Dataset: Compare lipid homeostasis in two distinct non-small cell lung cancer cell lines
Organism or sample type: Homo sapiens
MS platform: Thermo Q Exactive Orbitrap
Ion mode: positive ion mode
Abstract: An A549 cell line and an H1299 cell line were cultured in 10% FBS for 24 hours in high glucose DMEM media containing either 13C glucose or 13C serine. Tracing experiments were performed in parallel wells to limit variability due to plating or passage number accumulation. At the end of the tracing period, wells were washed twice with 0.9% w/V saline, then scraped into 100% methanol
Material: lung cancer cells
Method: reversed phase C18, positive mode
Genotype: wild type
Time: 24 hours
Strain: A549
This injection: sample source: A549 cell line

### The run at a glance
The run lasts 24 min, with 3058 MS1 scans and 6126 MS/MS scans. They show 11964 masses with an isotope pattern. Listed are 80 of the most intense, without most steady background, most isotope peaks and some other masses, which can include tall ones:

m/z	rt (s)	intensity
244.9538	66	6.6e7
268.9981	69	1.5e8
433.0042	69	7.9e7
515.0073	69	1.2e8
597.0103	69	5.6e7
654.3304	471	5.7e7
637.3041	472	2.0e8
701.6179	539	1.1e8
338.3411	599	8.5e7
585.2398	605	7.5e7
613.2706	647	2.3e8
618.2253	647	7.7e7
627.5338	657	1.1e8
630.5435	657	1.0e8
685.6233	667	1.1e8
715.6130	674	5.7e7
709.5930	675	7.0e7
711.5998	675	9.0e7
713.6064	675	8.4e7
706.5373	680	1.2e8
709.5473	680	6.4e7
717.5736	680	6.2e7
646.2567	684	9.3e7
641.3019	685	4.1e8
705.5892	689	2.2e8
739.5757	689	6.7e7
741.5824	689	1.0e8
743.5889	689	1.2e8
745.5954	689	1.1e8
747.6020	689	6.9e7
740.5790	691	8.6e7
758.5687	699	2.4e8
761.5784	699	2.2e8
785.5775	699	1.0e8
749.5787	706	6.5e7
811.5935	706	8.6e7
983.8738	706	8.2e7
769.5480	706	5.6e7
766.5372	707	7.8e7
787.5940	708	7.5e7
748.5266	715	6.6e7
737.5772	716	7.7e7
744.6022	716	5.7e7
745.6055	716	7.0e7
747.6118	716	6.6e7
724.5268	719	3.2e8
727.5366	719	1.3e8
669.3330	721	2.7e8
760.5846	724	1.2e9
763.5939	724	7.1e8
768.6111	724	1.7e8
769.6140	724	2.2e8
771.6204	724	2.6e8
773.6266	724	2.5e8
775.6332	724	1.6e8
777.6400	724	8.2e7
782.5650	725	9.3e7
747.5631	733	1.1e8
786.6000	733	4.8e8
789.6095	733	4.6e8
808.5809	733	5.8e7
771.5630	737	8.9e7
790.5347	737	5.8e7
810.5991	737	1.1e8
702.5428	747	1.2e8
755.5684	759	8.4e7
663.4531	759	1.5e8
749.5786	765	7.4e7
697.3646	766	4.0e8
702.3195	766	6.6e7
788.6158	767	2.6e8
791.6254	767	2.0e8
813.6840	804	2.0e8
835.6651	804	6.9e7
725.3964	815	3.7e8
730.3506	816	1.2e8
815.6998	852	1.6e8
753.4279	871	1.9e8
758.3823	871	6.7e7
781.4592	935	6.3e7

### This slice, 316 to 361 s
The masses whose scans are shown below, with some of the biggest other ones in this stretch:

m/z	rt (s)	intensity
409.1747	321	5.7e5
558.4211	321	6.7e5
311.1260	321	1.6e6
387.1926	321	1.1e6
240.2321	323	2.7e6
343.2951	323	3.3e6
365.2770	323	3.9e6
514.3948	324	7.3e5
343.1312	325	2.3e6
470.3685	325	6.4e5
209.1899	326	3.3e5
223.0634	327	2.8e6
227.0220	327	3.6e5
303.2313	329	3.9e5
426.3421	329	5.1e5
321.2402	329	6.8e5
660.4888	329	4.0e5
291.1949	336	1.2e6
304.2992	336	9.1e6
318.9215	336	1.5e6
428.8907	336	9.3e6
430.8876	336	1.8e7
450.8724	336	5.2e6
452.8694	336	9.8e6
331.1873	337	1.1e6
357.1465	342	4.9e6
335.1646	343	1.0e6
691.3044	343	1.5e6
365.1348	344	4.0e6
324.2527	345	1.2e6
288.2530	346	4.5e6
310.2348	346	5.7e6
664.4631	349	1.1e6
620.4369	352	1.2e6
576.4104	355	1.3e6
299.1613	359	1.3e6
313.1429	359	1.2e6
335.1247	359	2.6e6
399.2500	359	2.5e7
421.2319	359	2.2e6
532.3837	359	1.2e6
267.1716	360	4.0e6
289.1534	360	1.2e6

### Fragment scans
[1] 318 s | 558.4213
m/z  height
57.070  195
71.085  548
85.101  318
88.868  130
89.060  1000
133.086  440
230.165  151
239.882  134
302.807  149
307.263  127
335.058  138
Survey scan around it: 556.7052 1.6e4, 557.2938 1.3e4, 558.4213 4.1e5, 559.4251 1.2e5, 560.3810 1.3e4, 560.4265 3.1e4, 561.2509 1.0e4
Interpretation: Likely formula C27H56O10 ([M+NH4]+, ion C27H60NO10+). (p = 0.93). Class: Organooxygen compounds.
Ranked candidates for C27H56O10 [M+NH4]+: CCCCCCCCCOCCOCCOCCOCCOCCOCCOCCOCCOCCO 0.46; other 0.54
Peaks: 57.070 C4H9+; 71.085 C5H11+; 85.101 C6H13+; 89.060 C4H9O2+; 133.086 C6H13O3+; 230.165 C16H22O+•

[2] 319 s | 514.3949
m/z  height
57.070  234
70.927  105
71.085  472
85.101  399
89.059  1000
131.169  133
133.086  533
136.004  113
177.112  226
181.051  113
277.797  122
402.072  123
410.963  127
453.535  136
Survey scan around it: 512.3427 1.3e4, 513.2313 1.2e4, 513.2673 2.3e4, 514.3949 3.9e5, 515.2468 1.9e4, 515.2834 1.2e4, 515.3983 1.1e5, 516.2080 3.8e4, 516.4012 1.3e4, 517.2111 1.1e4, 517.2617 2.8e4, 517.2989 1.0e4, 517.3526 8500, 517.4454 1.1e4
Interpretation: Likely formula C25H52O9 ([M+NH4]+, ion C25H56NO9+). (p = 0.92). Class: Organooxygen compounds.
Ranked candidates for C25H52O9 [M+NH4]+: CCCCCCCCCOCCOCCOCCOCCOCCOCCOCCOCCO 0.46; CC(C)CCCCCCOCCOCCOCCOCCOCCOCCOCCOCCO (in silico) 0.03; other 0.51
Peaks: 57.070 C4H9+; 71.085 C5H11+; 85.101 C6H13+; 89.059 C4H9O2+; 133.086 C6H13O3+; 177.112 C8H17O4+

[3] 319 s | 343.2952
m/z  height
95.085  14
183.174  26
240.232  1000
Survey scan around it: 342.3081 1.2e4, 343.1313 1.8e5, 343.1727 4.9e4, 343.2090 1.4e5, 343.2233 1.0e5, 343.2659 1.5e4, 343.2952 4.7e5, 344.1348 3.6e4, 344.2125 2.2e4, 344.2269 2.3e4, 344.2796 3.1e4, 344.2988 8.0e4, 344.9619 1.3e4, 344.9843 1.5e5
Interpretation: Composition C19H39N2O3+; not identified further. (p = 1.00) Class: Carboxylic acids and derivatives. The spectrum may be mixed.
Peaks: 240.232 C15H30NO+

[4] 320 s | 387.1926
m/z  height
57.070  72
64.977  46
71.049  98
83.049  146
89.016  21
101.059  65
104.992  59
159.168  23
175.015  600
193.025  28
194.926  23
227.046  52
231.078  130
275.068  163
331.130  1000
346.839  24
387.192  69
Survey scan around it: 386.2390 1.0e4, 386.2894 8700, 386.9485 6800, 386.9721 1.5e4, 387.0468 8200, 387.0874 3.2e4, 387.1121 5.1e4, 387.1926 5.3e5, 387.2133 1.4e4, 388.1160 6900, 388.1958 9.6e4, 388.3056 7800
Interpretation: Tentative formulas, best first: C19H32O6P+, score 0.75. Top candidate: [M+H]+ of C19H31O6P. Under C19H32O6P+: fragments: 331.130 C15H24O6P+, 275.068 C11H16O6P+, 231.078 C10H16O4P+, 227.046 C10H12O4P+, 175.015 C6H8O4P+, 101.059 C5H9O2+, 83.049 C5H7O+, 71.049 C4H7O+, 57.070 C4H9+. Neutral losses: C4H8 to 331.130.

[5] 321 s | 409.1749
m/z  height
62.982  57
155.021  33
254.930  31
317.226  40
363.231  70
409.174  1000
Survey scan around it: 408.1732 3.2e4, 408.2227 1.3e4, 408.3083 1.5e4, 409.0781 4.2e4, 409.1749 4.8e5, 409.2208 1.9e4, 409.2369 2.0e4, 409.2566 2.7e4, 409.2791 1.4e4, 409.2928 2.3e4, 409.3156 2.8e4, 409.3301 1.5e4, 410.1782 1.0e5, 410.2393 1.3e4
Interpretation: Ion formula probably C21H26N2NaO5+. This ion alone may not settle the call.

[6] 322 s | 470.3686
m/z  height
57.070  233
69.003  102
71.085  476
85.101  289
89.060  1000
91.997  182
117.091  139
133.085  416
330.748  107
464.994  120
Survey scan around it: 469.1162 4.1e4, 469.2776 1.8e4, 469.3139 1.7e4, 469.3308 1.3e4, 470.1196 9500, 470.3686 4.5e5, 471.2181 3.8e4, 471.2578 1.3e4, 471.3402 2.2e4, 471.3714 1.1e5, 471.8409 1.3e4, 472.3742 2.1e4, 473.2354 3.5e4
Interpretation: Tentatively CCCCCCCCCOCCOCCOCCOCCOCCOCCOCCO or a related isomer (C23H48O8, [M+NH4]+). (p = 0.52). Class: Organooxygen compounds.
Ranked candidates for C23H48O8 [M+NH4]+: CCCCCCCCCOCCOCCOCCOCCOCCOCCOCCO 0.41; CCC(C)CCCCCOCCOCCOCCOCCOCCOCCOCCO (in silico) 0.03; CC(C)CCCCCCOCCOCCOCCOCCOCCOCCOCCO (in silico) 0.03; other 0.53
Peaks: 57.070 C4H9+; 71.085 C5H11+; 85.101 C6H13+; 89.060 C4H9O2+; 117.091 C6H13O2+; 133.085 C6H13O3+

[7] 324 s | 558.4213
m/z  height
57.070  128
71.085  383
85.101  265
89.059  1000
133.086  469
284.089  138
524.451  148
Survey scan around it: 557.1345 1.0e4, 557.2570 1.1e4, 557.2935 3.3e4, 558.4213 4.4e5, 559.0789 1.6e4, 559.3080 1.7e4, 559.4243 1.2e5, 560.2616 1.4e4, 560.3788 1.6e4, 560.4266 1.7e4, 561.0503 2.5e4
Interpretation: [M+NH4]+ of C27H56O10; best candidate, uncertain: CCCCCCCCCOCCOCCOCCOCCOCCOCCOCCOCCOCCO. (p = 0.53). Class: Organooxygen compounds.
Ranked candidates for C27H56O10 [M+NH4]+: CCCCCCCCCOCCOCCOCCOCCOCCOCCOCCOCCOCCO 0.53; other 0.47
Peaks: 57.070 C4H9+; 71.085 C5H11+; 85.101 C6H13+; 89.059 C4H9O2+; 133.086 C6H13O3+

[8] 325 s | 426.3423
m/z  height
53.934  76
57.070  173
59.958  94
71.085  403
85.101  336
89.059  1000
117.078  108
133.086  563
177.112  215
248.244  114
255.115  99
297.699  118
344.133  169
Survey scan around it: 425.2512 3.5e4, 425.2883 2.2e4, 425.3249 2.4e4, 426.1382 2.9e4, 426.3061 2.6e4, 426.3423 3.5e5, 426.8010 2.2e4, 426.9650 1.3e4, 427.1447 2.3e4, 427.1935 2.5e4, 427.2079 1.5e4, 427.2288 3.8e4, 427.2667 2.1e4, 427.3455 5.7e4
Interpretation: Tentatively CCCCCCCCCOCCOCCOCCOCCOCCOCCO or a related isomer (C21H44O7, [M+NH4]+). (p = 0.51). Class: Organooxygen compounds.
Ranked candidates for C21H44O7 [M+NH4]+: CCCCCCCCCOCCOCCOCCOCCOCCOCCO 0.37; CC(C)CCCCCCOCCOCCOCCOCCOCCOCCO (in silico) 0.04; other 0.59
Peaks: 57.070 C4H9+; 71.085 C5H11+; 85.101 C6H13+; 89.059 C4H9O2+; 133.086 C6H13O3+; 177.112 C8H17O4+

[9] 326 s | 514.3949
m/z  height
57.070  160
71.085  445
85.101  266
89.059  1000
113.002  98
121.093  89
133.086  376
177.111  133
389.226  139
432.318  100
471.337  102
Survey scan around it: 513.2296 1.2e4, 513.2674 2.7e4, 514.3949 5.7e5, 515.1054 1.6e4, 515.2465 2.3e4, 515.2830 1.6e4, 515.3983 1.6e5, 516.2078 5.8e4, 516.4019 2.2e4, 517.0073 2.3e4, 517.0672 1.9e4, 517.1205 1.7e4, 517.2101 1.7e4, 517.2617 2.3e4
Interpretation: Likely formula C25H52O9 ([M+NH4]+, ion C25H56NO9+). (p = 0.94). Class: Organooxygen compounds.
Ranked candidates for C25H52O9 [M+NH4]+: CCCCCCCCCOCCOCCOCCOCCOCCOCCOCCOCCO 0.46; CC(C)CCCCCCOCCOCCOCCOCCOCCOCCOCCOCCO (in silico) 0.03; other 0.51
Peaks: 57.070 C4H9+; 71.085 C5H11+; 85.101 C6H13+; 89.059 C4H9O2+; 133.086 C6H13O3+; 177.111 C8H17O4+

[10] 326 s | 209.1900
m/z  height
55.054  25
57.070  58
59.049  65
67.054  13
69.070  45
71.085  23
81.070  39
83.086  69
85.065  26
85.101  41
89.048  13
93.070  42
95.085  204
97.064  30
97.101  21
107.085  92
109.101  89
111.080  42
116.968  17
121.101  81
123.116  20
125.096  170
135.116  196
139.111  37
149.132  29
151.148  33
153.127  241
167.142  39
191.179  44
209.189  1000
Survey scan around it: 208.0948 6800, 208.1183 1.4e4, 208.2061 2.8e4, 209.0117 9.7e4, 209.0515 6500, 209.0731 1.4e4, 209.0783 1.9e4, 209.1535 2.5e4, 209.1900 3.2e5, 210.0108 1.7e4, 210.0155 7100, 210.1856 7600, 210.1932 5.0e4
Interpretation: Composition C14H25O+; not identified further. (p = 1.00).
Peaks: 55.054 C4H7+; 57.070 C4H9+; 59.049 C3H7O+; 67.054 C5H7+; 69.070 C5H9+; 71.085 C5H11+; 81.070 C6H9+; 83.086 C6H11+; 85.065 C5H9O+; 85.101 C6H13+; 93.070 C7H9+; 95.085 C7H11+; 97.064 C6H9O+; 97.101 C7H13+; 107.085 C8H11+; 109.101 C8H13+; 111.080 C7H11O+; 121.101 C9H13+; 123.116 C9H15+; 125.096 C8H13O+; 135.116 C10H15+; 139.111 C9H15O+; 149.132 C11H17+; 151.148 C11H19+; 153.127 C10H17O+; 167.142 C11H19O+; 191.179 C14H23+; 209.189 C14H25O+ precursor

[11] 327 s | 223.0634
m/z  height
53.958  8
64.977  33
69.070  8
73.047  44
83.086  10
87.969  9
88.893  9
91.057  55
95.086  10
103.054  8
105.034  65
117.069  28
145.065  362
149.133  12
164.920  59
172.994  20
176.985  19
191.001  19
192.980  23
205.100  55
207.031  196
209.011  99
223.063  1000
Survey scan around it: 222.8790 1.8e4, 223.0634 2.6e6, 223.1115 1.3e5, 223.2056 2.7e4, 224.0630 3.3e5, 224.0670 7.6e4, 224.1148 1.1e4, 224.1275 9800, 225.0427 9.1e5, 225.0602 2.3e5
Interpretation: Reads as siloxane background ion. This scan alone may not settle the call. (p = 0.93)

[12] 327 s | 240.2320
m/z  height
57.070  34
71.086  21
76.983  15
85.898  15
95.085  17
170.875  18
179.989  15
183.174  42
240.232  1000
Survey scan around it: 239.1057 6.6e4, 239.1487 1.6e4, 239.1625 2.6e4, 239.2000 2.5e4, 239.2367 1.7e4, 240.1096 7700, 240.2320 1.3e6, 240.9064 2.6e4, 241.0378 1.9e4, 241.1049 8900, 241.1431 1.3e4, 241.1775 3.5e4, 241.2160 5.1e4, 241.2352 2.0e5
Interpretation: Ion formula probably C15H30NO+. (p = 0.90).
Peaks: 57.070 C4H9+; 71.086 C5H11+; 95.085 C7H11+; 183.174 C12H23O+; 240.232 C15H30NO+ precursor

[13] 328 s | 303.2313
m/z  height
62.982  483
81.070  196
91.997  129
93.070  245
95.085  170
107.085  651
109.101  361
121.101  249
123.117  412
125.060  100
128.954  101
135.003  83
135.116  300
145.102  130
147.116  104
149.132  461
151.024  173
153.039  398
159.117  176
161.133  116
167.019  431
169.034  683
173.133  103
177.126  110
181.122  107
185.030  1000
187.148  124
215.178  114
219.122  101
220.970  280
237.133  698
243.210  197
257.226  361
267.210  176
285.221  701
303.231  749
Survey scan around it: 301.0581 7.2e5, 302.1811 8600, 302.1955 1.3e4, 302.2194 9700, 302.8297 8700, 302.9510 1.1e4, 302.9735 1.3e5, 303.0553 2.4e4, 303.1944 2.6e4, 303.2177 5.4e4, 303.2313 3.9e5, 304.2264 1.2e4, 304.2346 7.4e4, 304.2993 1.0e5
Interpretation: Composition C20H31O2+; not identified further. (p = 0.97).
Peaks: 81.070 C6H9+; 93.070 C7H9+; 95.085 C7H11+; 107.085 C8H11+; 109.101 C8H13+; 121.101 C9H13+; 123.117 C9H15+; 125.060 C7H9O2+; 135.116 C10H15+; 145.102 C11H13+; 147.116 C11H15+; 149.132 C11H17+; 159.117 C12H15+; 161.133 C12H17+; 181.122 C11H17O2+; 187.148 C14H19+; 243.210 C18H27+; 257.226 C19H29+; 267.210 C20H27+; 285.221 C20H29O+; 303.231 C20H31O2+ precursor

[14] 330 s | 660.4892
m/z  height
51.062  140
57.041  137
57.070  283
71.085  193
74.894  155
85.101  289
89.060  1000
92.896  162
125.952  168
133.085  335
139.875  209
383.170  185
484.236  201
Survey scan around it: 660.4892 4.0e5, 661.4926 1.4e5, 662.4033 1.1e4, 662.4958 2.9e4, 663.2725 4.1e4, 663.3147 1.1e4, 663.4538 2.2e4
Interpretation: Likely formula C32H66O12 ([M+NH4]+, ion C32H70NO12+). (p = 0.71).
Peaks: 57.070 C4H9+; 71.085 C5H11+; 85.101 C6H13+; 89.060 C4H9O2+; 133.085 C6H13O3+

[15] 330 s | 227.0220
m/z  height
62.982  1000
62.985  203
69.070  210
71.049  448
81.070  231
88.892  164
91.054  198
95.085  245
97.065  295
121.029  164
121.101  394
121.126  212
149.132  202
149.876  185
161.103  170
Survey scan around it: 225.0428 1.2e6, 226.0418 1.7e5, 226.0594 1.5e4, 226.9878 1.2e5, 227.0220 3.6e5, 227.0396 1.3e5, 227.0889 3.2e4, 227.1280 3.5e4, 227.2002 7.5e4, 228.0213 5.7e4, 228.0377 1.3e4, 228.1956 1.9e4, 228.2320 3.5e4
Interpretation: Fragments with one fitting formula: 91.054 C7H7+, 71.049 C4H7O+, 69.070 C5H9+. The spectrum may be mixed.

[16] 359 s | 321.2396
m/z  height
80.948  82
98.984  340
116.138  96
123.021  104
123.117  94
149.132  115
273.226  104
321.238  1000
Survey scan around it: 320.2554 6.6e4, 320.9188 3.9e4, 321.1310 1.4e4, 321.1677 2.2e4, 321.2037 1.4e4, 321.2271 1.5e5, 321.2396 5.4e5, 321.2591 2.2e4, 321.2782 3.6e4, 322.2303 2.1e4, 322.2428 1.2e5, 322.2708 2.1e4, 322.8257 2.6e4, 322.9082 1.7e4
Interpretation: Fragments with one fitting formula: 123.117 C9H15+.

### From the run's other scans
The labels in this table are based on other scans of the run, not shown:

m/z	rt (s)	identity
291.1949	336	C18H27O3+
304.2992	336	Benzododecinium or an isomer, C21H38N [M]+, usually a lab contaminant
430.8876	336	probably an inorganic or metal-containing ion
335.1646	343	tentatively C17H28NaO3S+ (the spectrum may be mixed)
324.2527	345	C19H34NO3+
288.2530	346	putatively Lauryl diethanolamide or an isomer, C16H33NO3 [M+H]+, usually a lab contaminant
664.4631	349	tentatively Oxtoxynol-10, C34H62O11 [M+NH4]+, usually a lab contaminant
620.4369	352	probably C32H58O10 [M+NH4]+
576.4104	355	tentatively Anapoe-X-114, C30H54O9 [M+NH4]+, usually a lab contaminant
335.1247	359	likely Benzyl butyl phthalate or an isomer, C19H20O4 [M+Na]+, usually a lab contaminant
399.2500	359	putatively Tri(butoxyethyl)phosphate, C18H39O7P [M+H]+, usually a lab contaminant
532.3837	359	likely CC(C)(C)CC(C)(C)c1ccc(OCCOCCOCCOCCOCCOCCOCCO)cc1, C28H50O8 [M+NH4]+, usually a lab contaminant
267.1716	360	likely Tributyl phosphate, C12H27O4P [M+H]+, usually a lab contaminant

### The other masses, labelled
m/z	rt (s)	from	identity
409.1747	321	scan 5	tentatively C21H26N2NaO5+
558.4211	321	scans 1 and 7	tentatively CCCCCCCCCOCCOCCOCCOCCOCCOCCOCCOCCOCCO, C27H56O10 [M+NH4]+, usually a lab contaminant
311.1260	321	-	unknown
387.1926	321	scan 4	unknown
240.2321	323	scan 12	tentatively C15H30NO+
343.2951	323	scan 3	C19H39N2O3+ (the spectrum may be mixed)
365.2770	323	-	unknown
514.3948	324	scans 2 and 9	probably C25H52O9 [M+NH4]+
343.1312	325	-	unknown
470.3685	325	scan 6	tentatively CCCCCCCCCOCCOCCOCCOCCOCCOCCOCCO or an isomer, C23H48O8 [M+NH4]+, usually a lab contaminant
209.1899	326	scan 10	C14H25O+
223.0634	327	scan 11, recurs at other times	probably a siloxane background ion (perhaps background, or a peak's tail)
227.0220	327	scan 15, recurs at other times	unknown (perhaps background, or a peak's tail)
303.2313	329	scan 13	C20H31O2+
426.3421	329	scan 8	tentatively CCCCCCCCCOCCOCCOCCOCCOCCOCCO or an isomer, C21H44O7 [M+NH4]+, usually a lab contaminant
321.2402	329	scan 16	unknown
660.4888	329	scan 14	probably C32H66O12 [M+NH4]+
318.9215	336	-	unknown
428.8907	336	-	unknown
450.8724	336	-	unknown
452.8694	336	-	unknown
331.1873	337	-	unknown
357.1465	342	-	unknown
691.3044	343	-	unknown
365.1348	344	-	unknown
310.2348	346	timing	probably [M+Na]+ of the molecule that gives 288.2530 (putatively Lauryl diethanolamide or an isomer), usually a lab contaminant
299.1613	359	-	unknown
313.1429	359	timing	probably [M+H]+ of the molecule that gives 335.1247 (likely Benzyl butyl phthalate or an isomer), usually a lab contaminant
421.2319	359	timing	probably [M+Na]+ of the molecule that gives 399.2500 (putatively Tri(butoxyethyl)phosphate), usually a lab contaminant
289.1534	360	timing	probably [M+Na]+ of the molecule that gives 267.1716 (likely Tributyl phosphate), usually a lab contaminant

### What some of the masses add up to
- At 346 s, 2 masses probably come from one molecule, putatively Lauryl diethanolamide or an isomer (C16H33NO3), usually a lab contaminant: 288.2530 [M+H]+ and 310.2348 [M+Na]+.
- At 359 s, 2 masses probably come from one molecule, putatively Tri(butoxyethyl)phosphate (C18H39O7P), usually a lab contaminant: 399.2500 [M+H]+ and 421.2319 [M+Na]+.
- At 359 s, 2 masses probably come from one molecule, likely Benzyl butyl phthalate or an isomer (C19H20O4), usually a lab contaminant: 335.1247 [M+Na]+ and 313.1429 [M+H]+.
- At 360 s, 2 masses probably come from one molecule, likely Tributyl phosphate (C12H27O4P), usually a lab contaminant: 267.1716 [M+H]+ and 289.1534 [M+Na]+.